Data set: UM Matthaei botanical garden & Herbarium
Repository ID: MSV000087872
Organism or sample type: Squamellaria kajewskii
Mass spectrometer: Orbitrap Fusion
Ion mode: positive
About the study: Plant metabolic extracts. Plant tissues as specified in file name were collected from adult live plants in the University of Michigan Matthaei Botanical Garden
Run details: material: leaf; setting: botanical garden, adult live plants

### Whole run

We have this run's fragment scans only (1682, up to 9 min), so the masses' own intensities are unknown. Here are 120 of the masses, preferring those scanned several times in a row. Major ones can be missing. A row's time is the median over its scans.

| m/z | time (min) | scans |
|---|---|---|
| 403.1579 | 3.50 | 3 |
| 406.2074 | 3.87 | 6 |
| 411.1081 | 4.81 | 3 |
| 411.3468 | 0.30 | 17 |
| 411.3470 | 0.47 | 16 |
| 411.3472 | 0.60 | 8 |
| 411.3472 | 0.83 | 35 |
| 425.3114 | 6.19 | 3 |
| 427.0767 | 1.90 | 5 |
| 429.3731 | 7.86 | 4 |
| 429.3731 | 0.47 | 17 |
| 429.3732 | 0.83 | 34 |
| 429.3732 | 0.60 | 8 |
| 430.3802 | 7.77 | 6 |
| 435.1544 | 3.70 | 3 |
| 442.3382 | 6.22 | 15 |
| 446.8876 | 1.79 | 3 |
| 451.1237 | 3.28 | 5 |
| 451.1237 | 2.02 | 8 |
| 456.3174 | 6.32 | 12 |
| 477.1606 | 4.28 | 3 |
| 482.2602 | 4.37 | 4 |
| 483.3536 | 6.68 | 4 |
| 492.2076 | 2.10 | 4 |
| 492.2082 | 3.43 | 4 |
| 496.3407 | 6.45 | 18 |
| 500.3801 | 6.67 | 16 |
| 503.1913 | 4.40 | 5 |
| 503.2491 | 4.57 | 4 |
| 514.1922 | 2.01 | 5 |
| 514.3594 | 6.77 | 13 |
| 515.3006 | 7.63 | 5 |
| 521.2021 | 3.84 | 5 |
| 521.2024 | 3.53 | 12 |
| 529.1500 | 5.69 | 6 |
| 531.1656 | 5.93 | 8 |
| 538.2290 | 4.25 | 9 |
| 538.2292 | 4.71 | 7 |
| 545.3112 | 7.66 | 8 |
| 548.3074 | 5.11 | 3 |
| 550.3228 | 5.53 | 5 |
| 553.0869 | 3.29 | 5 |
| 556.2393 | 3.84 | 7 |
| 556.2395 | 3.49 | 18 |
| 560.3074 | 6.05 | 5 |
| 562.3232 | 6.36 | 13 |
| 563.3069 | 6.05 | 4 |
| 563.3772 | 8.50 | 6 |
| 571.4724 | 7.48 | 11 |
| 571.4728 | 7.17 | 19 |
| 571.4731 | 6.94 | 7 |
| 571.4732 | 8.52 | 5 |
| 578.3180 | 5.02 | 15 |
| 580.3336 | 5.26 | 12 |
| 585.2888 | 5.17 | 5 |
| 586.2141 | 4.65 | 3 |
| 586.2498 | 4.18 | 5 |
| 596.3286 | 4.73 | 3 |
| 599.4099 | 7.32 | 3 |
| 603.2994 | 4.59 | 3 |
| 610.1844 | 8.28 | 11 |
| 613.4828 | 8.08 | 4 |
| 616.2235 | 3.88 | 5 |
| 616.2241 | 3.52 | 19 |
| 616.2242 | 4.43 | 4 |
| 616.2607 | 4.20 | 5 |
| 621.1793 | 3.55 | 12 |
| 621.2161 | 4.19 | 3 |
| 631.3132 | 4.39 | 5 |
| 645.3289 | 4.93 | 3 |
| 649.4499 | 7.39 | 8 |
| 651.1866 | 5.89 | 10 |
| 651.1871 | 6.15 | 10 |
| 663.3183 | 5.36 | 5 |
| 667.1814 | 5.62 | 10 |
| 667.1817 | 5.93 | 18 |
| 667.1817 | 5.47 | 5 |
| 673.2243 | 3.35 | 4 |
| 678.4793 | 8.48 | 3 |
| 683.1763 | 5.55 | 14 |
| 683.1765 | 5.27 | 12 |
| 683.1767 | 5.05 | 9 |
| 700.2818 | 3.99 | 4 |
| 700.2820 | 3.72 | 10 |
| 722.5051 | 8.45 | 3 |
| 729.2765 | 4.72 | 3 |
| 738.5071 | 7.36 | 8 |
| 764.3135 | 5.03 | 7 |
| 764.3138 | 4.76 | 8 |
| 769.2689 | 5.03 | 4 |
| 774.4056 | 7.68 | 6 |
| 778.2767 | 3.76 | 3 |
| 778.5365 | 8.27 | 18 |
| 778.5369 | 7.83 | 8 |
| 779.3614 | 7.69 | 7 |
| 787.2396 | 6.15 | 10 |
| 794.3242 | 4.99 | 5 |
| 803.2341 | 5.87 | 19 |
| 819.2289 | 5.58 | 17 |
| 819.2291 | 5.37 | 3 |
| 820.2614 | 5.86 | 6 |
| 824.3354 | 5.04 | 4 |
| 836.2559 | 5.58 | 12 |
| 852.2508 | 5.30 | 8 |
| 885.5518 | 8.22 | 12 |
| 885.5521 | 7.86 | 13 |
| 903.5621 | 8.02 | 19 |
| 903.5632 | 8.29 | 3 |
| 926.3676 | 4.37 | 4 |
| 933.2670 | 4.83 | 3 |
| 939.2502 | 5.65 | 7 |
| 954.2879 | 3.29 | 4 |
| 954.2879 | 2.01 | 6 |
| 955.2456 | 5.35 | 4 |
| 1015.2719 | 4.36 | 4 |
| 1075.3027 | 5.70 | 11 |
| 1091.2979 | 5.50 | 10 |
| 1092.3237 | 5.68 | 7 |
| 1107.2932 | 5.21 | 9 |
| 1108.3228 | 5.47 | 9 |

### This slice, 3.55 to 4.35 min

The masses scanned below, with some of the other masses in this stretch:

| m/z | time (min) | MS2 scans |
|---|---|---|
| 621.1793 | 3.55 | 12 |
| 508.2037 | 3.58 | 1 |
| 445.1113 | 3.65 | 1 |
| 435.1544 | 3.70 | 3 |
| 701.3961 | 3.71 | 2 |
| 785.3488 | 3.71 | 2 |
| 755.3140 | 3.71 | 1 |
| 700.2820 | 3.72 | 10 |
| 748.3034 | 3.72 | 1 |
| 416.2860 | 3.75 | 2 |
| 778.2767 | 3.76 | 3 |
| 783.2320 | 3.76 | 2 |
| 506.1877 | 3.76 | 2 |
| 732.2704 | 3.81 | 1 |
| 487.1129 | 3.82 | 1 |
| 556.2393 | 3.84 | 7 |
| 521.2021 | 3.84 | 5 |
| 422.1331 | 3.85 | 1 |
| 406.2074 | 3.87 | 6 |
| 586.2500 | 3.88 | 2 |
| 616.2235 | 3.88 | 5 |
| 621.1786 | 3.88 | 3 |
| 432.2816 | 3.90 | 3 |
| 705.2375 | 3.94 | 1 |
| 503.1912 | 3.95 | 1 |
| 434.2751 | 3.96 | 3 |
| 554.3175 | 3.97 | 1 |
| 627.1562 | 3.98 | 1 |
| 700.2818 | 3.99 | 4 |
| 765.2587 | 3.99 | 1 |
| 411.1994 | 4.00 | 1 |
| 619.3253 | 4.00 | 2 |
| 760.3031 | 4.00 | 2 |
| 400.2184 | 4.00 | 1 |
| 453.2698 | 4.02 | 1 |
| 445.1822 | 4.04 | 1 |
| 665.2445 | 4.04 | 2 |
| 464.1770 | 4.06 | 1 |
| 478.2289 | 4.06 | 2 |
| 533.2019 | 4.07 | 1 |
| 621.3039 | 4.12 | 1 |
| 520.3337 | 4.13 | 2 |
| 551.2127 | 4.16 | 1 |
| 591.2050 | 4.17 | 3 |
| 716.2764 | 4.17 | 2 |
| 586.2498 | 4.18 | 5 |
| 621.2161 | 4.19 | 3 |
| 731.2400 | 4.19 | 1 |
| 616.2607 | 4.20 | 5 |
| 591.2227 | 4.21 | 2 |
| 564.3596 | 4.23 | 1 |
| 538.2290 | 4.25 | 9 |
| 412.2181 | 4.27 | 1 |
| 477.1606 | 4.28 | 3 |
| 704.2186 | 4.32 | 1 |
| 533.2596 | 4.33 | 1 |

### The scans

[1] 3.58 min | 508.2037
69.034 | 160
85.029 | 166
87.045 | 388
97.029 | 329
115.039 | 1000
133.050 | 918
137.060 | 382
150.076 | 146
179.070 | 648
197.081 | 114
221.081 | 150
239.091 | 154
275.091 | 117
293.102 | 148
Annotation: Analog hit: Darendoside A | OCC1OC(OCCc2ccc(O)cc2)C(OC2OCC(O)(CO)C2O)C(O)C1O | [M+NH4]+ | delta +58.0055 | +C2H2O2. (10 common, 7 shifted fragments) Likely C21H30O13, observed as [M+NH4]+. The scaffold is a hypothesis.
Fragment ions:
275.091 C15H15O5+
221.081 C12H13O4+
179.070 C10H11O3+
150.076 C5H12NO4+
133.050 C5H9O4+
115.039 C5H7O3+
97.029 C5H5O2+
87.045 C4H7O2+
85.029 C4H5O2+
69.034 C4H5O+

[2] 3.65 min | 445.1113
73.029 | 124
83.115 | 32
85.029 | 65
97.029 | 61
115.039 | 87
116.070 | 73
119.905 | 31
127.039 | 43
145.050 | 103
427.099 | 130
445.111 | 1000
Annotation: Ion formula C20H22NaO10+; adduct and structure open. Another ion of the same compound would help confirm this.
Fragment ions:
445.111 C20H22NaO10+ precursor
427.099 C20H20NaO9+ loss of H2O
145.050 C6H9O4+
127.039 C6H7O3+
115.039 C5H7O3+
97.029 C5H5O2+
85.029 C4H5O2+
73.029 C3H5O2+

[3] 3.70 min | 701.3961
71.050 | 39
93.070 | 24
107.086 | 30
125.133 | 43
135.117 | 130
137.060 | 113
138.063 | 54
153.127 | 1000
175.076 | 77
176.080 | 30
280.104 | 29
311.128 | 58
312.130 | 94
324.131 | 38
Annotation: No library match. Formula: undetermined. Small ions: 153.127 C10H17O+, 137.060 C8H9O2+, 135.117 C10H15+.

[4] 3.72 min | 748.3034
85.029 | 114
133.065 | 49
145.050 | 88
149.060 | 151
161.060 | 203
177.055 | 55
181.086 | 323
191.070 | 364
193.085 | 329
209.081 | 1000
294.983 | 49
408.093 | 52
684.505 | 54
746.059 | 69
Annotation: Ion C33H50NO18+, likely [M+NH4]+ of C33H46O18; structure open.
Fragment ions:
408.093 C18H18NO10+
209.081 C11H13O4+
193.085 C11H13O3+
191.070 C11H11O3+
181.086 C10H13O3+
177.055 C10H9O3+
161.060 C10H9O2+
149.060 C9H9O2+
145.050 C6H9O4+
133.065 C9H9O+
85.029 C4H5O2+

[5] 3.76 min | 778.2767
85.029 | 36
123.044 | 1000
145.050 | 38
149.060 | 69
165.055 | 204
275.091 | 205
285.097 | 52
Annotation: Ion C33H48NO20+, likely [M+NH4]+ of C33H44O20; structure open. Likely class: Flavonoids.
Fragment ions:
285.097 C13H17O7+
275.091 C15H15O5+
165.055 C9H9O3+
149.060 C9H9O2+
123.044 C7H7O2+

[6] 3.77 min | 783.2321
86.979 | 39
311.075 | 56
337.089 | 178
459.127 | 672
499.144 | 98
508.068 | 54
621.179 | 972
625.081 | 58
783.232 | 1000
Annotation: Appears at about the same time as scan 5, and the two masses fit one molecule, C33H44O20, as [M+NH4]+ there and [M+Na]+ here. That would make the ion C33H44NaO20+.
Fragment ions:
783.232 C33H44NaO20+ precursor
621.179 C27H34NaO15+
459.127 C21H24NaO10+
337.089 C14H18NaO8+

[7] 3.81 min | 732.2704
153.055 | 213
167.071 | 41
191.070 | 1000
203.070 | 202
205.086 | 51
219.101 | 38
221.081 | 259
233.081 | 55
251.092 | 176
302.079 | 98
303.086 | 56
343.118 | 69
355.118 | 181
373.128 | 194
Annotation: Ion C32H46NO18+, likely [M+NH4]+ of C32H42O18; structure open. A better scan would help confirm this.
Fragment ions:
373.128 C20H21O7+
355.118 C20H19O6+
343.118 C19H19O6+
303.086 C16H15O6+
251.092 C13H15O5+
233.081 C13H13O4+
221.081 C12H13O4+
205.086 C12H13O3+
203.070 C12H11O3+
191.070 C11H11O3+
167.071 C9H11O3+
153.055 C8H9O3+

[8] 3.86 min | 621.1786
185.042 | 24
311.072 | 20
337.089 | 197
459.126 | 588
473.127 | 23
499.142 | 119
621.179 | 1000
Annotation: Ion C27H34NaO15+, likely [M+Na]+ of C27H34O15; structure open.
Fragment ions:
621.179 C27H34NaO15+ precursor
499.142 C20H28NaO13+
459.126 C21H24NaO10+
337.089 C14H18NaO8+
185.042 C6H10NaO5+

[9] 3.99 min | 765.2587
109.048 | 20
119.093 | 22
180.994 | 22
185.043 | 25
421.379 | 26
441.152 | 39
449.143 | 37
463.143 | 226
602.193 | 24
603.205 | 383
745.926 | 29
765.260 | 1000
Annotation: [M+Na]+ of C34H46O18: Eleutheroside E, COc1cc(C2OCC3C(c4cc(OC)c(OC5OC(CO)C(O)C(O)C5O)c(OC)c4)OCC23)cc(OC)c1OC1OC(CO)C(O)C(O)C1O, or an isomer much like it. Likely class: Lignan glycosides.
Fragment ions:
765.260 C34H46NaO18+ precursor
603.205 C28H36NaO13+
463.143 C17H28NaO13+
449.143 C20H26NaO10+
441.152 C22H26NaO8+
185.043 C6H10NaO5+
Possible structures for C34H46O18 [M+Na]+ (probability):
Eleutheroside E, COc1cc(C2OCC3C(c4cc(OC)c(OC5OC(CO)C(O)C(O)C5O)c(OC)c4)OCC23)cc(OC)c1OC1OC(CO)C(O)C(O)C1O, p=0.49
COc1cc(C2OCC3C(c4cc(OC)c(OC5OC(CO)C(O)C(O)C5O)c(OC)c4)OCC23)cc(CO)c1OC1OC(CO)C(O)C(O)C1O, p=0.09
none of these, p=0.42

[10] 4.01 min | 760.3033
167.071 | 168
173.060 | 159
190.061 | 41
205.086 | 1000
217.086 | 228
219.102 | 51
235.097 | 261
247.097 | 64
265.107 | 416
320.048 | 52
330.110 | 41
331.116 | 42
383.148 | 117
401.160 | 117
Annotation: Elutes with scan 9, and together they fit one molecule, C34H46O18, as [M+Na]+ there and [M+NH4]+ here. C34H46O18, seen as [M+NH4]+. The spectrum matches Eleutheroside E, c1(OC)cc(C2OCC3C(c4cc(OC)c(OC5OC(CO)C(O)C(O)C5O)c(OC)c4)OCC23)cc(OC)c1OC1OC(CO)C(O)C(O)C1O (MSI level 2). A positional isomer or stereoisomer could give the same spectrum. Compound class: Lignans, neolignans and related compounds / Lignan glycosides.
Fragment ions:
401.160 C22H25O7+
383.148 C22H23O6+
265.107 C14H17O5+
247.097 C14H15O4+
235.097 C13H15O4+
219.102 C13H15O3+
217.086 C13H13O3+
205.086 C12H13O3+
173.060 C11H9O2+
167.071 C9H11O3+

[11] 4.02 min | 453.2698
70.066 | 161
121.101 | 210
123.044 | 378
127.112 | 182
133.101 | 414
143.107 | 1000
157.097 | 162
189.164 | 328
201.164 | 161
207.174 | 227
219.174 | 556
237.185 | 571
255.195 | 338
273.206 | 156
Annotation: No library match. Formula: undetermined. Neutral losses: C6H12O6 to 273.206. Small ions: 157.097 C7H13N2O2+, 143.107 C8H15O2+, 133.101 C10H13+, 127.112 C8H15O+, 123.044 C7H7O2+, 121.101 C9H13+.

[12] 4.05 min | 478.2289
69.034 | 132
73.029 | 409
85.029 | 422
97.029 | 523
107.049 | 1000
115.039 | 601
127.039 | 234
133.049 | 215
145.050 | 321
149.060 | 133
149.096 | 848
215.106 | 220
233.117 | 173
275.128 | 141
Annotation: [M+NH4]+ of 4-(4-Hydroxyphenyl)-2-butanyl 6-O-[(4xi)-alpha-L-threo-pentofuranosyl]-beta-D-glucopyranoside (C21H32O11); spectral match. CC(CCc1ccc(O)cc1)OC1OC(COC2OC(CO)C(O)C2O)C(O)C(O)C1O Ambiguous: CC(CCc1ccc(O)cc1)OC1OC(COC2OCC(O)(CO)C2O)C(O)C(O)C1O fits too. Compound class: Lipids and lipid-like molecules > Fatty Acyls.
Fragment ions:
233.117 C14H17O3+
215.106 C14H15O2+
149.096 C10H13O+
149.060 C9H9O2+
145.050 C6H9O4+
133.049 C5H9O4+
127.039 C6H7O3+
115.039 C5H7O3+
107.049 C7H7O+
97.029 C5H5O2+
85.029 C4H5O2+
73.029 C3H5O2+
69.034 C4H5O+

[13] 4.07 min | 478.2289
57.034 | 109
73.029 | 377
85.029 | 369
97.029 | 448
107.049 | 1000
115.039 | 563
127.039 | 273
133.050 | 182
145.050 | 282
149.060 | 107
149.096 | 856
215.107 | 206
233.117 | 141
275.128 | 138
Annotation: [M+NH4]+ of 4-(4-Hydroxyphenyl)-2-butanyl 6-O-[(4xi)-alpha-L-threo-pentofuranosyl]-beta-D-glucopyranoside (C21H32O11); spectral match. C1(O)C(COC2OC(CO)C(O)C2O)OC(OC(C)CCc2ccc(O)cc2)C(O)C1O The isomer CC(CCc1ccc(O)cc1)OC1OC(COC2OCC(O)(CO)C2O)C(O)C(O)C1O fits about as well. Belongs to Fatty Acyls.
Fragment ions:
233.117 C14H17O3+
215.107 C14H15O2+
149.096 C10H13O+
149.060 C9H9O2+
145.050 C6H9O4+
133.050 C5H9O4+
127.039 C6H7O3+
115.039 C5H7O3+
107.049 C7H7O+
97.029 C5H5O2+
85.029 C4H5O2+
73.029 C3H5O2+

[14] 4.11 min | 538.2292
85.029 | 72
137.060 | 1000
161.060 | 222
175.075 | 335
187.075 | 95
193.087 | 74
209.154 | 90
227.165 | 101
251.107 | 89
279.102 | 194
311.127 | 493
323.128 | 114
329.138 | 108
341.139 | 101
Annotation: Formula C26H32O11, ion [M+NH4]+. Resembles Dehydrodiconiferyl alcohol 4-O-beta-D-glucopyranoside (COc1cc(C2Oc3c(OC)cc(C=CCO)cc3C2CO)ccc1OC1OC(CO)C(O)C(O)C1O) but not peak for peak; possibly an isomer. Class: 2-arylbenzofuran flavonoids.
Fragment ions:
341.139 C20H21O5+
329.138 C19H21O5+
311.127 C19H19O4+
279.102 C18H15O3+
251.107 C17H15O2+
193.087 C11H13O3+
187.075 C12H11O2+
175.075 C11H11O2+
161.060 C10H9O2+
137.060 C8H9O2+
85.029 C4H5O2+

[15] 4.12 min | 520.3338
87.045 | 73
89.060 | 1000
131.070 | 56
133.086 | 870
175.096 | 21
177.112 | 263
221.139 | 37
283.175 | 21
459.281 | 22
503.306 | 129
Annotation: C22H46O12, seen as [M+NH4]+. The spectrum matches undecaethylene glycol, OCCOCCOCCOCCOCCOCCOCCOCCOCCOCCOCCO (MSI level 2). Compound class: Organic oxygen compounds / Organooxygen compounds.
Fragment ions:
503.306 C22H47O12+ loss of NH3
221.139 C10H21O5+ (*CCOCCOCCOCCOCCO)
177.112 C8H17O4+ (*CCOCCOCCOCCO)
175.096 C8H15O4+
133.086 C6H13O3+ (*CCOCCOCCO)
131.070 C6H11O3+
89.060 C4H9O2+ (*CCOCCO)
87.045 C4H7O2+

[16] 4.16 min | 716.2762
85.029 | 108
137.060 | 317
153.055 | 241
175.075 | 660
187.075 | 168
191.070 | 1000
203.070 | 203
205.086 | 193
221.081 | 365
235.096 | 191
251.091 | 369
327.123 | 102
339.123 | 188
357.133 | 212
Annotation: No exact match. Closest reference: Pinoresinol diglucoside, COc1cc(C2OCC3C(c4ccc(OC5OC(CO)C(O)C(O)C5O)c(OC)c4)OCC23)ccc1OC1OC(CO)C(O)C(O)C1O ([M+NH4]+ 700.2811), shifted by +15.9949 (+O). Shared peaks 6, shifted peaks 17. Ion C32H46NO17+, neutral C32H42O17. Treat the relationship as a lead only.
Fragment ions:
357.133 C20H21O6+
339.123 C20H19O5+
327.123 C19H19O5+
251.091 C13H15O5+
235.096 C13H15O4+
221.081 C12H13O4+
205.086 C12H13O3+
203.070 C12H11O3+
191.070 C11H11O3+
187.075 C12H11O2+
175.075 C11H11O2+
153.055 C8H9O3+
137.060 C8H9O2+
85.029 C4H5O2+

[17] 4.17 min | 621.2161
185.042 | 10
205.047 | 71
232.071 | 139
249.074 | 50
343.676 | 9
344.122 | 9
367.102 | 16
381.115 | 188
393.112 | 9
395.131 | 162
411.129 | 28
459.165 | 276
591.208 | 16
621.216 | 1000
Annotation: Ion C28H38NaO14+, likely [M+Na]+ of C28H38O14; structure open. Likely class: Lignan glycosides.
Fragment ions:
621.216 C28H38NaO14+ precursor
459.165 C24H27O9+
411.129 C19H23O10+
395.131 C17H24NaO9+
381.115 C16H22NaO9+
367.102 C17H19O9+
249.074 C11H14NaO5+
232.071 C11H13NaO4+•
205.047 C9H10NaO4+
Possible structures for C28H38O14 [M+Na]+ (probability):
COc1cc(C=CCO)cc(OC)c1OC(CO)C(O)c1cc(OC)c(OC2OC(CO)C(O)C(O)C2O)c(OC)c1, p=0.44
COc1cc(C(O)C(COC2OC(CO)C(O)C(O)C2O)Oc2c(OC)cc(CC=CO)cc2OC)cc(OC)c1O, p=0.04
COc1cc(OC(CO)C(O)c2cc(OC)c(OC3OC(CO)C(O)C(O)C3O)c(OC)c2)c(OC)cc1C=CCO, p=0.04
none of these, p=0.48

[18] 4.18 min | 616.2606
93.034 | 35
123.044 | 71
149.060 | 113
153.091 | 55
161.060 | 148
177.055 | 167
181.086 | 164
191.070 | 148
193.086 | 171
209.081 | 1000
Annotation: Elutes with scan 17, and the two masses fit one molecule, C28H38O14, as [M+Na]+ there and [M+NH4]+ here. Tentatively COc1cc(C=CCO)cc(OC)c1OC(CO)C(O)c1cc(OC)c(OC2OC(CO)C(O)C(O)C2O)c(OC)c1 or a related isomer (C28H38O14, [M+NH4]+). Likely class: Lignan glycosides.
Fragment ions:
209.081 C11H13O4+
193.086 C11H13O3+
191.070 C11H11O3+
181.086 C10H13O3+
177.055 C10H9O3+
161.060 C10H9O2+
153.091 C9H13O2+
149.060 C9H9O2+
123.044 C7H7O2+
Possible structures for C28H38O14 [M+NH4]+ (probability):
COc1cc(C=CCO)cc(OC)c1OC(CO)C(O)c1cc(OC)c(OC2OC(CO)C(O)C(O)C2O)c(OC)c1, p=0.11
COc1cc(C(O)C(COC2OC(CO)C(O)C(O)C2O)Oc2c(OC)cc(C=CCO)cc2OC)cc(OC)c1O, p=0.09
COc1cc(C(O)C(CO)Oc2c(OC)cc(C=CCOC3OC(CO)C(O)C(O)C3O)cc2OC)cc(OC)c1O, p=0.04
COc1cc(C(O)C(COC2C(O)OC(CO)C(O)C2O)Oc2c(OC)cc(C=CCO)cc2OC)cc(OC)c1O, p=0.03
none of these, p=0.73

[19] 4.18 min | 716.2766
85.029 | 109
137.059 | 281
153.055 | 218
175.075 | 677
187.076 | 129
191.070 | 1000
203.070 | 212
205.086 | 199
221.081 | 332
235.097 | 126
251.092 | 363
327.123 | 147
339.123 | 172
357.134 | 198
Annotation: Ion C32H46NO17+, likely [M+NH4]+ of C32H42O17; structure open. Likely class: Lignan glycosides.
Fragment ions:
357.134 C20H21O6+
339.123 C20H19O5+
327.123 C19H19O5+
251.092 C13H15O5+
235.097 C13H15O4+
221.081 C12H13O4+
205.086 C12H13O3+
203.070 C12H11O3+
191.070 C11H11O3+
187.076 C12H11O2+
175.075 C11H11O2+
153.055 C8H9O3+
137.059 C8H9O2+
85.029 C4H5O2+
Possible structures for C32H42O17 [M+NH4]+ (probability):
COc1cc(C2OCC3C(c4cc(O)c(OC5OC(CO)C(O)C(O)C5O)c(OC)c4)OCC23)ccc1OC1OC(CO)C(O)C(O)C1O (in silico), p=0.14
COc1cc(C2OCC3(O)C(c4ccc(OC5OC(CO)C(O)C(O)C5O)c(OC)c4)OCC23)ccc1OC1OC(CO)C(O)C(O)C1O, p=0.06
COc1cc(C2OCC3C(c4ccc(OOC5OC(CO)C(O)C(O)C5OC5OC(CO)C(O)C(O)C5O)c(OC)c4)OCC23)ccc1O, p=0.03
none of these, p=0.77

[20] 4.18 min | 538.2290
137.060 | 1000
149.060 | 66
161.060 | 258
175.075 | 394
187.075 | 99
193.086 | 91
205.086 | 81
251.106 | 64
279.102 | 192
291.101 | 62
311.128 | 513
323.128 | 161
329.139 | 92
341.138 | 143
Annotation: Tentatively COc1cc(C2Oc3c(OC)cc(C=CCO)cc3C2COC2OC(CO)C(O)C(O)C2O)ccc1O or a related isomer (C26H32O11, [M+NH4]+). Likely class: 2-arylbenzofuran flavonoids.
Fragment ions:
341.138 C20H21O5+
329.139 C19H21O5+
311.128 C19H19O4+
291.101 C19H15O3+
279.102 C18H15O3+
205.086 C12H13O3+
193.086 C11H13O3+
187.075 C12H11O2+
175.075 C11H11O2+
161.060 C10H9O2+
149.060 C9H9O2+
137.060 C8H9O2+

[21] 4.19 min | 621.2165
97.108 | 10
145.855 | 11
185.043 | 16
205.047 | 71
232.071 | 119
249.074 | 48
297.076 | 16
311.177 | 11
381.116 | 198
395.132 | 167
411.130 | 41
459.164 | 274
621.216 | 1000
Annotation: Appears at about the same time as scan 18, and the two masses fit one molecule, C28H38O14, as [M+NH4]+ there and [M+Na]+ here. That would make the ion C28H38NaO14+.
Fragment ions:
621.216 C28H38NaO14+ precursor
459.164 C24H27O9+
411.130 C19H23O10+
395.132 C17H24NaO9+
381.116 C16H22NaO9+
297.076 C17H13O5+
249.074 C11H14NaO5+
232.071 C11H13NaO4+•
205.047 C9H10NaO4+
Possible structures for C28H38O14 [M+Na]+ (probability):
COc1cc(C=CCO)cc(OC)c1OC(CO)C(O)c1cc(OC)c(OC2OC(CO)C(O)C(O)C2O)c(OC)c1, p=0.44
COc1cc(C(O)C(COC2OC(CO)C(O)C(O)C2O)Oc2c(OC)cc(CC=CO)cc2OC)cc(OC)c1O, p=0.04
COc1cc(OC(CO)C(O)c2cc(OC)c(OC3OC(CO)C(O)C(O)C3O)c(OC)c2)c(OC)cc1C=CCO, p=0.04
none of these, p=0.48

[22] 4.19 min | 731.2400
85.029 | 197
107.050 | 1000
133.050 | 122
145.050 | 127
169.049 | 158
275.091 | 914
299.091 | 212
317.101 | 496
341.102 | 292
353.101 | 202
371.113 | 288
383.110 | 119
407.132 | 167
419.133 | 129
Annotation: Ion C32H43O19+, likely [M+H]+ of C32H42O19; structure open. Likely class: Flavonoids.
Fragment ions:
419.133 C21H23O9+
371.113 C20H19O7+
341.102 C19H17O6+
317.101 C17H17O6+
299.091 C17H15O5+
275.091 C15H15O5+
169.049 C8H9O4+
145.050 C6H9O4+
133.050 C5H9O4+
107.050 C7H7O+
85.029 C4H5O2+

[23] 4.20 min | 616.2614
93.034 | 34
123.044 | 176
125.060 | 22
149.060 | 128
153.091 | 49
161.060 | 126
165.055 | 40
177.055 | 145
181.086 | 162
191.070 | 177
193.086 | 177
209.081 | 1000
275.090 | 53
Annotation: Comes out with scan 17, and together they fit one molecule, C28H38O14, as [M+Na]+ there and [M+NH4]+ here. Tentatively COc1cc(C=CCO)cc(OC)c1OC(CO)C(O)c1cc(OC)c(OC2OC(CO)C(O)C(O)C2O)c(OC)c1 or a related isomer (C28H38O14, [M+NH4]+). Likely class: Lignan glycosides.
Fragment ions:
209.081 C11H13O4+
193.086 C11H13O3+
191.070 C11H11O3+
181.086 C10H13O3+
177.055 C10H9O3+
165.055 C9H9O3+
161.060 C10H9O2+
153.091 C9H13O2+
149.060 C9H9O2+
123.044 C7H7O2+
Possible structures for C28H38O14 [M+NH4]+ (probability):
COc1cc(C=CCO)cc(OC)c1OC(CO)C(O)c1cc(OC)c(OC2OC(CO)C(O)C(O)C2O)c(OC)c1, p=0.11
COc1cc(C(O)C(COC2OC(CO)C(O)C(O)C2O)Oc2c(OC)cc(C=CCO)cc2OC)cc(OC)c1O, p=0.09
COc1cc(C(O)C(CO)Oc2c(OC)cc(C=CCOC3OC(CO)C(O)C(O)C3O)cc2OC)cc(OC)c1O, p=0.04
COc1cc(C(O)C(COC2C(O)OC(CO)C(O)C2O)Oc2c(OC)cc(C=CCO)cc2OC)cc(OC)c1O, p=0.03
none of these, p=0.73

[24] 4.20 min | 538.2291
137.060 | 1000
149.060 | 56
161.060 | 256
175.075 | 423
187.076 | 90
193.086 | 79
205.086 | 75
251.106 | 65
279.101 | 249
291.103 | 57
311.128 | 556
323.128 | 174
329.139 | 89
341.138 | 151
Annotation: Tentatively COc1cc(C2Oc3c(OC)cc(C=CCO)cc3C2COC2OC(CO)C(O)C(O)C2O)ccc1O or a related isomer (C26H32O11, [M+NH4]+). Likely class: 2-arylbenzofuran flavonoids.
Fragment ions:
341.138 C20H21O5+
329.139 C19H21O5+
311.128 C19H19O4+
291.103 C19H15O3+
279.101 C18H15O3+
205.086 C12H13O3+
193.086 C11H13O3+
187.076 C12H11O2+
175.075 C11H11O2+
161.060 C10H9O2+
149.060 C9H9O2+
137.060 C8H9O2+

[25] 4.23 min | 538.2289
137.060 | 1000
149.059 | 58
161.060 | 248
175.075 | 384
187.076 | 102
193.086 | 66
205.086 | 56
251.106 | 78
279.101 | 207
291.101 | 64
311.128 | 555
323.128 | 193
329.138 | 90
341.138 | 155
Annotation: Dehydrodiconiferyl alcohol 4-O-beta-D-glucopyranoside, C26H32O11, [M+NH4]+, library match (level 2). SMILES COc1cc(C2Oc3c(OC)cc(C=CCO)cc3C2CO)ccc1OC1OC(CO)C(O)C(O)C1O Isomers are not excluded. Compound class: Phenylpropanoids and polyketides / 2-arylbenzofuran flavonoids.
Fragment ions:
341.138 C20H21O5+
329.138 C19H21O5+
311.128 C19H19O4+
291.101 C19H15O3+
279.101 C18H15O3+
251.106 C17H15O2+
205.086 C12H13O3+
193.086 C11H13O3+
187.076 C12H11O2+
175.075 C11H11O2+
161.060 C10H9O2+
149.059 C9H9O2+
137.060 C8H9O2+

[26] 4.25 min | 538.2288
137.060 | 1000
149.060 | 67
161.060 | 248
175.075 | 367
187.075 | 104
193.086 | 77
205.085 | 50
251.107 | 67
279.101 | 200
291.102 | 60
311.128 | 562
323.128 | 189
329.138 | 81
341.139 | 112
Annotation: Tentatively COc1cc(C2Oc3c(OC)cc(C=CCO)cc3C2COC2OC(CO)C(O)C(O)C2O)ccc1O or a related isomer (C26H32O11, [M+NH4]+). Likely class: 2-arylbenzofuran flavonoids.
Fragment ions:
341.139 C20H21O5+
329.138 C19H21O5+
311.128 C19H19O4+
291.102 C19H15O3+
279.101 C18H15O3+
251.107 C17H15O2+
205.085 C12H13O3+
193.086 C11H13O3+
187.075 C12H11O2+
175.075 C11H11O2+
161.060 C10H9O2+
149.060 C9H9O2+
137.060 C8H9O2+

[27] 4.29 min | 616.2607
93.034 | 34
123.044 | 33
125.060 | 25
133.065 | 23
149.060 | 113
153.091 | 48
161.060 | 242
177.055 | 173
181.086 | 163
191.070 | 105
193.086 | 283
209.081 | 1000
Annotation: Comes out with scan 17, and the two masses fit one molecule, C28H38O14, as [M+Na]+ there and [M+NH4]+ here. Tentatively COc1cc(C=CCO)cc(OC)c1OC(CO)C(O)c1cc(OC)c(OC2OC(CO)C(O)C(O)C2O)c(OC)c1 or a related isomer (C28H38O14, [M+NH4]+). Likely class: Lignan glycosides.
Fragment ions:
209.081 C11H13O4+
193.086 C11H13O3+
191.070 C11H11O3+
181.086 C10H13O3+
177.055 C10H9O3+
161.060 C10H9O2+
153.091 C9H13O2+
149.060 C9H9O2+
Possible structures for C28H38O14 [M+NH4]+ (probability):
COc1cc(C=CCO)cc(OC)c1OC(CO)C(O)c1cc(OC)c(OC2OC(CO)C(O)C(O)C2O)c(OC)c1, p=0.11
COc1cc(C(O)C(COC2OC(CO)C(O)C(O)C2O)Oc2c(OC)cc(C=CCO)cc2OC)cc(OC)c1O, p=0.09
COc1cc(C(O)C(CO)Oc2c(OC)cc(C=CCOC3OC(CO)C(O)C(O)C3O)cc2OC)cc(OC)c1O, p=0.04
COc1cc(C(O)C(COC2C(O)OC(CO)C(O)C2O)Oc2c(OC)cc(C=CCO)cc2OC)cc(OC)c1O, p=0.03
none of these, p=0.73

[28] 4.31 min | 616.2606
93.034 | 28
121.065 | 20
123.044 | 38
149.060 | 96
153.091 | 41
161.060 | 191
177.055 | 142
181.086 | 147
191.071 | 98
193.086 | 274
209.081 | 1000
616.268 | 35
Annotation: Comes out with scan 17, and the two masses fit one molecule, C28H38O14, as [M+Na]+ there and [M+NH4]+ here. Tentatively COc1cc(C=CCO)cc(OC)c1OC(CO)C(O)c1cc(OC)c(OC2OC(CO)C(O)C(O)C2O)c(OC)c1 or a related isomer (C28H38O14, [M+NH4]+). Likely class: Lignan glycosides.
Fragment ions:
209.081 C11H13O4+
193.086 C11H13O3+
191.071 C11H11O3+
181.086 C10H13O3+
177.055 C10H9O3+
161.060 C10H9O2+
153.091 C9H13O2+
149.060 C9H9O2+
Possible structures for C28H38O14 [M+NH4]+ (probability):
COc1cc(C=CCO)cc(OC)c1OC(CO)C(O)c1cc(OC)c(OC2OC(CO)C(O)C(O)C2O)c(OC)c1, p=0.11
COc1cc(C(O)C(COC2OC(CO)C(O)C(O)C2O)Oc2c(OC)cc(C=CCO)cc2OC)cc(OC)c1O, p=0.09
COc1cc(C(O)C(CO)Oc2c(OC)cc(C=CCOC3OC(CO)C(O)C(O)C3O)cc2OC)cc(OC)c1O, p=0.04
COc1cc(C(O)C(COC2C(O)OC(CO)C(O)C2O)Oc2c(OC)cc(C=CCO)cc2OC)cc(OC)c1O, p=0.03
none of these, p=0.73

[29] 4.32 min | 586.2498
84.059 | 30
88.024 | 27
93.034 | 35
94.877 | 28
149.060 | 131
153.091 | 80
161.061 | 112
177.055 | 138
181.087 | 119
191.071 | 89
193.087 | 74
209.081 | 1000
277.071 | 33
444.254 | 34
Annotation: Tentatively Citrusin B, COc1cc(C(O)C(CO)Oc2c(OC)cc(C=CCO)cc2OC)ccc1OC1OC(CO)C(O)C(O)C1O or a related isomer (C27H36O13, [M+NH4]+).
Fragment ions:
209.081 C11H13O4+
193.087 C11H13O3+
191.071 C11H11O3+
181.087 C10H13O3+
177.055 C10H9O3+
161.061 C10H9O2+
153.091 C9H13O2+
149.060 C9H9O2+
Possible structures for C27H36O13 [M+NH4]+ (probability):
Citrusin B, COc1cc(C(O)C(CO)Oc2c(OC)cc(C=CCO)cc2OC)ccc1OC1OC(CO)C(O)C(O)C1O, p=0.30
Guaiacylglycerol beta-sinapyl ether 7-O-glucoside, COc1cc(C(OC2OC(CO)C(O)C(O)C2O)C(CO)Oc2c(OC)cc(C=CCO)cc2OC)ccc1O, p=0.11
COc1cc(C(O)C(CO)Oc2c(OC)cc(C=CCOC3OC(CO)C(O)C(O)C3O)cc2OC)ccc1O, p=0.03
none of these, p=0.56

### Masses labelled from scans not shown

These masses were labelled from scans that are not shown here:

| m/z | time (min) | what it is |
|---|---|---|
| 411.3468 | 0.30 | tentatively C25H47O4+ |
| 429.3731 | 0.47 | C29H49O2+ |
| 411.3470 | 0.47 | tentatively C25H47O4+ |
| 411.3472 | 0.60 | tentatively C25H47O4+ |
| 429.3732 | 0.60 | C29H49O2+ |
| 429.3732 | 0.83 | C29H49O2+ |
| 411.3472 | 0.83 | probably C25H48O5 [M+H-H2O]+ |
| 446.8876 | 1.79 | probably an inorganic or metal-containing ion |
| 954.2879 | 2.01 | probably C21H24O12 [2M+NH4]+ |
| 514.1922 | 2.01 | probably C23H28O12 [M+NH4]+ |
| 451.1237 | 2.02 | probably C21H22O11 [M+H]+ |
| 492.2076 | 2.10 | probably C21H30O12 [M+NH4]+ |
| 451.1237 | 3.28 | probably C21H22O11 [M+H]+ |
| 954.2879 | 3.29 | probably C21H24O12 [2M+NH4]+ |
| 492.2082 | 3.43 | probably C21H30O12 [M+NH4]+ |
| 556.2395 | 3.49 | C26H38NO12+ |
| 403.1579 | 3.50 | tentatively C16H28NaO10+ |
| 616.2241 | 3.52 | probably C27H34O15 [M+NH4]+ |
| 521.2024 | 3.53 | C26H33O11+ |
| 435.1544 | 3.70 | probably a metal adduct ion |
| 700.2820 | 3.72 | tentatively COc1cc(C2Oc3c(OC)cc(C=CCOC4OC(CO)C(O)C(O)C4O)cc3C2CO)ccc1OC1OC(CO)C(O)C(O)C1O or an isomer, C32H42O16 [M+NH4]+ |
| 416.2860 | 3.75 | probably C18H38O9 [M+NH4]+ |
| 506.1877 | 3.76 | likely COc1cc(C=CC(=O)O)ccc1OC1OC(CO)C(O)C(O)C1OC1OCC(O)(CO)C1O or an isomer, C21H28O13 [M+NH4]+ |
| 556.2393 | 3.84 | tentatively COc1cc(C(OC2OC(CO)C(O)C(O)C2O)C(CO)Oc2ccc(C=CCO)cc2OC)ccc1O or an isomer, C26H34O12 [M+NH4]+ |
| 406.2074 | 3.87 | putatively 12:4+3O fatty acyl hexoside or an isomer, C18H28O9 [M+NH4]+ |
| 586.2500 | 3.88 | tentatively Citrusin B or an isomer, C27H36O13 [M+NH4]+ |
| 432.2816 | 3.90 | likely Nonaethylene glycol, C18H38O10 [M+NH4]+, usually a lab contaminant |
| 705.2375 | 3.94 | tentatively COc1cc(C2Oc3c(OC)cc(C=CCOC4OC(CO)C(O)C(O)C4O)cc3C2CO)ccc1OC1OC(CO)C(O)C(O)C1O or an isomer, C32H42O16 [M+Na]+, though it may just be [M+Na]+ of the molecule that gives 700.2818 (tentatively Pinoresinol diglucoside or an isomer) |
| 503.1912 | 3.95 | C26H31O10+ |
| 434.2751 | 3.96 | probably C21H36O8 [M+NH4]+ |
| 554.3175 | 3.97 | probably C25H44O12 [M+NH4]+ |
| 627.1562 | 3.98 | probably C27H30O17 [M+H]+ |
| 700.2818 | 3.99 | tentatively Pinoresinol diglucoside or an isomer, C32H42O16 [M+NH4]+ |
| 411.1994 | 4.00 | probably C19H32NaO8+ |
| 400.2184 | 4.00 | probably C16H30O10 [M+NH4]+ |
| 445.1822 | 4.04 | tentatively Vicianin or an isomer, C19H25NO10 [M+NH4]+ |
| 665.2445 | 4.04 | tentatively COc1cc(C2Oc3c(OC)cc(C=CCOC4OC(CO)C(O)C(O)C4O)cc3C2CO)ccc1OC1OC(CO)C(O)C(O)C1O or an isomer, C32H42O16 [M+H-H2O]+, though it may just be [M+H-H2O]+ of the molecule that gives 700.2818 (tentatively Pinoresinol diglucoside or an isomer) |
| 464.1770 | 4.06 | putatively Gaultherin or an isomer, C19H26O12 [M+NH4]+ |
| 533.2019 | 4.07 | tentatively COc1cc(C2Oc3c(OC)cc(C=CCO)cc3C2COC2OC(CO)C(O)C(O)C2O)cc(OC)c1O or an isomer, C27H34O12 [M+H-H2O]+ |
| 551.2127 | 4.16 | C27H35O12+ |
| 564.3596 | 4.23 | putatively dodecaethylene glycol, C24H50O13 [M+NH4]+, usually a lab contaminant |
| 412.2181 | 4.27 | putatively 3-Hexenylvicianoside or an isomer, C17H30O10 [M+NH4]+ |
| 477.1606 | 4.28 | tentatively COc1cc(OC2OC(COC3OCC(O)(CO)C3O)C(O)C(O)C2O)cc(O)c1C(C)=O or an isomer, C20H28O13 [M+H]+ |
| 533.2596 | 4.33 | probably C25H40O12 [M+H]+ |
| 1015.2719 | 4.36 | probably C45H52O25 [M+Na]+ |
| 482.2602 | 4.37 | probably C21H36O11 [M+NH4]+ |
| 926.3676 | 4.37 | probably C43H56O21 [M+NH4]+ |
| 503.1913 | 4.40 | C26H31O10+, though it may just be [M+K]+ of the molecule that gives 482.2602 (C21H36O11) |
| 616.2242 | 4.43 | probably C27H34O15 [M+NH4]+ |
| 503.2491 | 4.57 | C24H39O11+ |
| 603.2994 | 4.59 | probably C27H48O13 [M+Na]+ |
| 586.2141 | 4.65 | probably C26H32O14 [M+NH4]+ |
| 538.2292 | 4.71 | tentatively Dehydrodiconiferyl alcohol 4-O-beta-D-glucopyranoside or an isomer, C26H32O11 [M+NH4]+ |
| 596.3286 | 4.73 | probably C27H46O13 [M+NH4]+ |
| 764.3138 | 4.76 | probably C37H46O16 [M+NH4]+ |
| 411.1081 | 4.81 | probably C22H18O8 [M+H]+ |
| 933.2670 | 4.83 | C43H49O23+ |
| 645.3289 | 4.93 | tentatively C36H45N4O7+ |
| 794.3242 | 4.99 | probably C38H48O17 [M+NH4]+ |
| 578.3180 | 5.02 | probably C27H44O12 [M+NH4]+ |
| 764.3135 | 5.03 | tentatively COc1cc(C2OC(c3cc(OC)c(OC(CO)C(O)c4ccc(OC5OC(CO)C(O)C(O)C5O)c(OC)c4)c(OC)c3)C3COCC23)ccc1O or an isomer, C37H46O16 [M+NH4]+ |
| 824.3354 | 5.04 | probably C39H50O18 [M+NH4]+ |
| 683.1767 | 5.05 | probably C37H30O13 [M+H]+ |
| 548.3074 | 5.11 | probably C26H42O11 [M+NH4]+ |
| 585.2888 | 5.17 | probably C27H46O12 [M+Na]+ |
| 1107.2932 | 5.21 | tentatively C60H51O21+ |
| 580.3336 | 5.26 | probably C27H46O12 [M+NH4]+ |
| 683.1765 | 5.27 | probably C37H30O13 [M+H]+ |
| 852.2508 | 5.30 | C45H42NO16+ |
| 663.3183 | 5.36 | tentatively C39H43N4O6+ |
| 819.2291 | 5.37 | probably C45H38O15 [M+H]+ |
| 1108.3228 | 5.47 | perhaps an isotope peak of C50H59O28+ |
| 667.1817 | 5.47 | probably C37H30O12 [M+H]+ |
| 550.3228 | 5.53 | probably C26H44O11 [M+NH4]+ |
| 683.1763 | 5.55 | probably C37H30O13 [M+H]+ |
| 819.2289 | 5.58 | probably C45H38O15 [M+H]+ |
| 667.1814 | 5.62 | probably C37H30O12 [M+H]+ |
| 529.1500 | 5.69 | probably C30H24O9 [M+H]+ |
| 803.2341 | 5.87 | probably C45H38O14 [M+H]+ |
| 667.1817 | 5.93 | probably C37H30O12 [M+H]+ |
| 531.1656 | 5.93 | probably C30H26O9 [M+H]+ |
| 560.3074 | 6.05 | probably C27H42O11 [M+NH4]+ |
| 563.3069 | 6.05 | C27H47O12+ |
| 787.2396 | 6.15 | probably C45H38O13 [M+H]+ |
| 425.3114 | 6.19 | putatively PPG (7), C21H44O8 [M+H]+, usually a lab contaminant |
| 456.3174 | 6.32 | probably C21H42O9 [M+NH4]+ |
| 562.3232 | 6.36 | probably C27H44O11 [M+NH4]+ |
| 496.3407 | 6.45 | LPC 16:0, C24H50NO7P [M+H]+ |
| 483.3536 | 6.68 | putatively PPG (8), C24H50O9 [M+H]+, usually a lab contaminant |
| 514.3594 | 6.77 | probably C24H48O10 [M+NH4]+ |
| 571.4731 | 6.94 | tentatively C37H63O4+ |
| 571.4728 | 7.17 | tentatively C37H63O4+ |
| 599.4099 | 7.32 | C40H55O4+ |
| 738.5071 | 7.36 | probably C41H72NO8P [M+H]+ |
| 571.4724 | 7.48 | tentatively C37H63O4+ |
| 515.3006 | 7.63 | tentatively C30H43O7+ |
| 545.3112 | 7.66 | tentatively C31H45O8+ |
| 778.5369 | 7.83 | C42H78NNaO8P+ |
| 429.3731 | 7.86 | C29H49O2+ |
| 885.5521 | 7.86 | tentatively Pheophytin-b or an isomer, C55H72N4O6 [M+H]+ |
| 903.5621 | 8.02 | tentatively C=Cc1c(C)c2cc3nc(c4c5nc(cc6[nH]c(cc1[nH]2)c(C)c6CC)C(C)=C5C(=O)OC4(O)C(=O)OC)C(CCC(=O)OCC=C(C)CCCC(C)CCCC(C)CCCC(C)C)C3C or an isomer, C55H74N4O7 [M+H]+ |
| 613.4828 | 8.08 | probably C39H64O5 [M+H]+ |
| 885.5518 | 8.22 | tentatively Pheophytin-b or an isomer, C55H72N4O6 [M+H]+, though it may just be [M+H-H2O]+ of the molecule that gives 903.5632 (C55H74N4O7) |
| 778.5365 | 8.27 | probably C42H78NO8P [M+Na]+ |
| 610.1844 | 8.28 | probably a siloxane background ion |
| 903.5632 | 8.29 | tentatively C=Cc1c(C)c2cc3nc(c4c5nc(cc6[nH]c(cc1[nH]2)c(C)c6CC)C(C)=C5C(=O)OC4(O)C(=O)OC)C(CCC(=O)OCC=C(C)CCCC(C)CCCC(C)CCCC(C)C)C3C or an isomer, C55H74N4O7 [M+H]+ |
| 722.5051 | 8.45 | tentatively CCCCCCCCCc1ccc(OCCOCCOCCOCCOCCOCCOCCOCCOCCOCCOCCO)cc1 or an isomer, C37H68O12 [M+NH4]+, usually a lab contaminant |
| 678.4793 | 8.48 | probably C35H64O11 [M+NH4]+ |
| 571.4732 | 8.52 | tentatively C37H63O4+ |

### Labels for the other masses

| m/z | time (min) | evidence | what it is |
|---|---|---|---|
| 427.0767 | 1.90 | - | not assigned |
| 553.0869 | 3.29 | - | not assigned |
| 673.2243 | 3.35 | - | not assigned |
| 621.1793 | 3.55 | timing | probably [M+Na]+ of the molecule that gives 616.2241 (C27H34O15) |
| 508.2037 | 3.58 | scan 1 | probably C21H30O13 [M+NH4]+ |
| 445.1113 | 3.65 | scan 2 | probably C20H22NaO10+ |
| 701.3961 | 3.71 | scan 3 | not assigned |
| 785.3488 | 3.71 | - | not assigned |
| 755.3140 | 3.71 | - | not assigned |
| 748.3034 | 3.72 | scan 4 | probably C33H46O18 [M+NH4]+ |
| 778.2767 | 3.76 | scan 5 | probably C33H44O20 [M+NH4]+ |
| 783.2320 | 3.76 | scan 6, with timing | probably [M+Na]+ of the molecule that gives 778.2767 (C33H44O20) |
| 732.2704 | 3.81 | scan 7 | probably C32H42O18 [M+NH4]+ |
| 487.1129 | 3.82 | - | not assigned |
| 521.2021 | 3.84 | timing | probably [M+H-H2O]+ of the molecule that gives 556.2393 (C26H34O12) |
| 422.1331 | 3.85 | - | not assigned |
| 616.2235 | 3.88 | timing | probably [M+NH4]+ of the molecule that gives 621.1786 (C27H34O15) |
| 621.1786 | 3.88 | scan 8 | probably C27H34O15 [M+Na]+ |
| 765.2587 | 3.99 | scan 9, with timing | probably [M+Na]+ of the molecule that gives 760.3031 (putatively Eleutheroside E or an isomer) |
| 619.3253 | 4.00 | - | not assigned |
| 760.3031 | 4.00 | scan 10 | putatively Eleutheroside E or an isomer, C34H46O18 [M+NH4]+ |
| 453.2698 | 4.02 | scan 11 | not assigned |
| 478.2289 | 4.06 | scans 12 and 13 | putatively 4-(4-Hydroxyphenyl)-2-butanyl 6-O-[(4xi)-alpha-L-threo-pentofuranosyl]-beta-D-glucopyranoside or an isomer, C21H32O11 [M+NH4]+ |
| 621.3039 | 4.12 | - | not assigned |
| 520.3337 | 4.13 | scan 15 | putatively undecaethylene glycol, C22H46O12 [M+NH4]+, usually a lab contaminant |
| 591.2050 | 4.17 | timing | probably [M+Na]+ of the molecule that gives 586.2498 (tentatively Citrusin B or an isomer) |
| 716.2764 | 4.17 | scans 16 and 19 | probably C32H42O17 [M+NH4]+ |
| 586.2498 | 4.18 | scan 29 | tentatively Citrusin B or an isomer, C27H36O13 [M+NH4]+ |
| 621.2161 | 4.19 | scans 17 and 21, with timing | probably [M+Na]+ of the molecule that gives 616.2607 (C28H38O14) |
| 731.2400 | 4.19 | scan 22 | probably C32H42O19 [M+H]+ |
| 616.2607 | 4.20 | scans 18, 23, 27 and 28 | tentatively COc1cc(C=CCO)cc(OC)c1OC(CO)C(O)c1cc(OC)c(OC2OC(CO)C(O)C(O)C2O)c(OC)c1 or an isomer, C28H38O14 [M+NH4]+ |
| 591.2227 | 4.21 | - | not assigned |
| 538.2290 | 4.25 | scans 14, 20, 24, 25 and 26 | putatively Dehydrodiconiferyl alcohol 4-O-beta-D-glucopyranoside or an isomer, C26H32O11 [M+NH4]+ |
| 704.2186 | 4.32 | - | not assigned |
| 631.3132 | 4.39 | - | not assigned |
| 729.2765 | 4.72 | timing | probably [M+H-H2O]+ of the molecule that gives 764.3138 (C37H46O16) |
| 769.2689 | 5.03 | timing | probably [M+Na]+ of the molecule that gives 764.3135 (C37H46O16) |
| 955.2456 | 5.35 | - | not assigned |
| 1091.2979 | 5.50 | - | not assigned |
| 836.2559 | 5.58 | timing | probably [M+NH4]+ of the molecule that gives 819.2289 (C45H38O15) |
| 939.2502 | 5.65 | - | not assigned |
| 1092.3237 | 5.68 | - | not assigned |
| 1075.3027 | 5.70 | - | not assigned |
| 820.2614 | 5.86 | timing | probably [M+NH4]+ of the molecule that gives 803.2341 (C45H38O14) |
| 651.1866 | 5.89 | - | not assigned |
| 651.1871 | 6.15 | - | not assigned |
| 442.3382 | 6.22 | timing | probably [M+NH4]+ of the molecule that gives 425.3114 (putatively PPG (7)), usually a lab contaminant |
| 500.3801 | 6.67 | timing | probably [M+NH4]+ of the molecule that gives 483.3536 (putatively PPG (8)), usually a lab contaminant |
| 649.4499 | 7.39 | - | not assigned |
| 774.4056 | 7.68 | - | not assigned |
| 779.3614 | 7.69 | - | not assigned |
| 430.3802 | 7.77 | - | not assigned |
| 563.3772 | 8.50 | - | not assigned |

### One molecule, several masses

- At 3.52 min, 2 masses probably come from one molecule, C27H34O15: 616.2241 [M+NH4]+ and 621.1793 [M+Na]+.
- At 3.76 min, 2 masses probably come from one molecule, C33H44O20: 778.2767 [M+NH4]+ and 783.2320 [M+Na]+.
- At 3.84 min, 2 masses probably come from one molecule, tentatively COc1cc(C(OC2OC(CO)C(O)C(O)C2O)C(CO)Oc2ccc(C=CCO)cc2OC)ccc1O or an isomer (C26H34O12): 556.2393 [M+NH4]+ and 521.2021 [M+H-H2O]+.
- At 3.88 min, 2 masses probably come from one molecule, C27H34O15: 621.1786 [M+Na]+ and 616.2235 [M+NH4]+.
- At 4.00 min, 2 masses probably come from one molecule, putatively Eleutheroside E or an isomer (C34H46O18): 760.3031 [M+NH4]+ and 765.2587 [M+Na]+.
- At 4.18 min, 2 masses probably come from one molecule, tentatively Citrusin B or an isomer (C27H36O13): 586.2498 [M+NH4]+ and 591.2050 [M+Na]+.
- At 4.20 min, 2 masses probably come from one molecule, tentatively COc1cc(C=CCO)cc(OC)c1OC(CO)C(O)c1cc(OC)c(OC2OC(CO)C(O)C(O)C2O)c(OC)c1 or an isomer (C28H38O14): 616.2607 [M+NH4]+ and 621.2161 [M+Na]+.
- At 4.76 min, 2 masses probably come from one molecule, C37H46O16: 764.3138 [M+NH4]+ and 729.2765 [M+H-H2O]+.
- At 5.03 min, 2 masses probably come from one molecule, tentatively COc1cc(C2OC(c3cc(OC)c(OC(CO)C(O)c4ccc(OC5OC(CO)C(O)C(O)C5O)c(OC)c4)c(OC)c3)C3COCC23)ccc1O or an isomer (C37H46O16): 764.3135 [M+NH4]+ and 769.2689 [M+Na]+.
- At 5.58 min, 2 masses probably come from one molecule, C45H38O15: 819.2289 [M+H]+ and 836.2559 [M+NH4]+.
- At 5.87 min, 2 masses probably come from one molecule, C45H38O14: 803.2341 [M+H]+ and 820.2614 [M+NH4]+.
- At 6.19 min, 2 masses probably come from one molecule, putatively PPG (7) (C21H44O8), usually a lab contaminant: 425.3114 [M+H]+ and 442.3382 [M+NH4]+.
- At 6.68 min, 2 masses probably come from one molecule, putatively PPG (8) (C24H50O9), usually a lab contaminant: 483.3536 [M+H]+ and 500.3801 [M+NH4]+.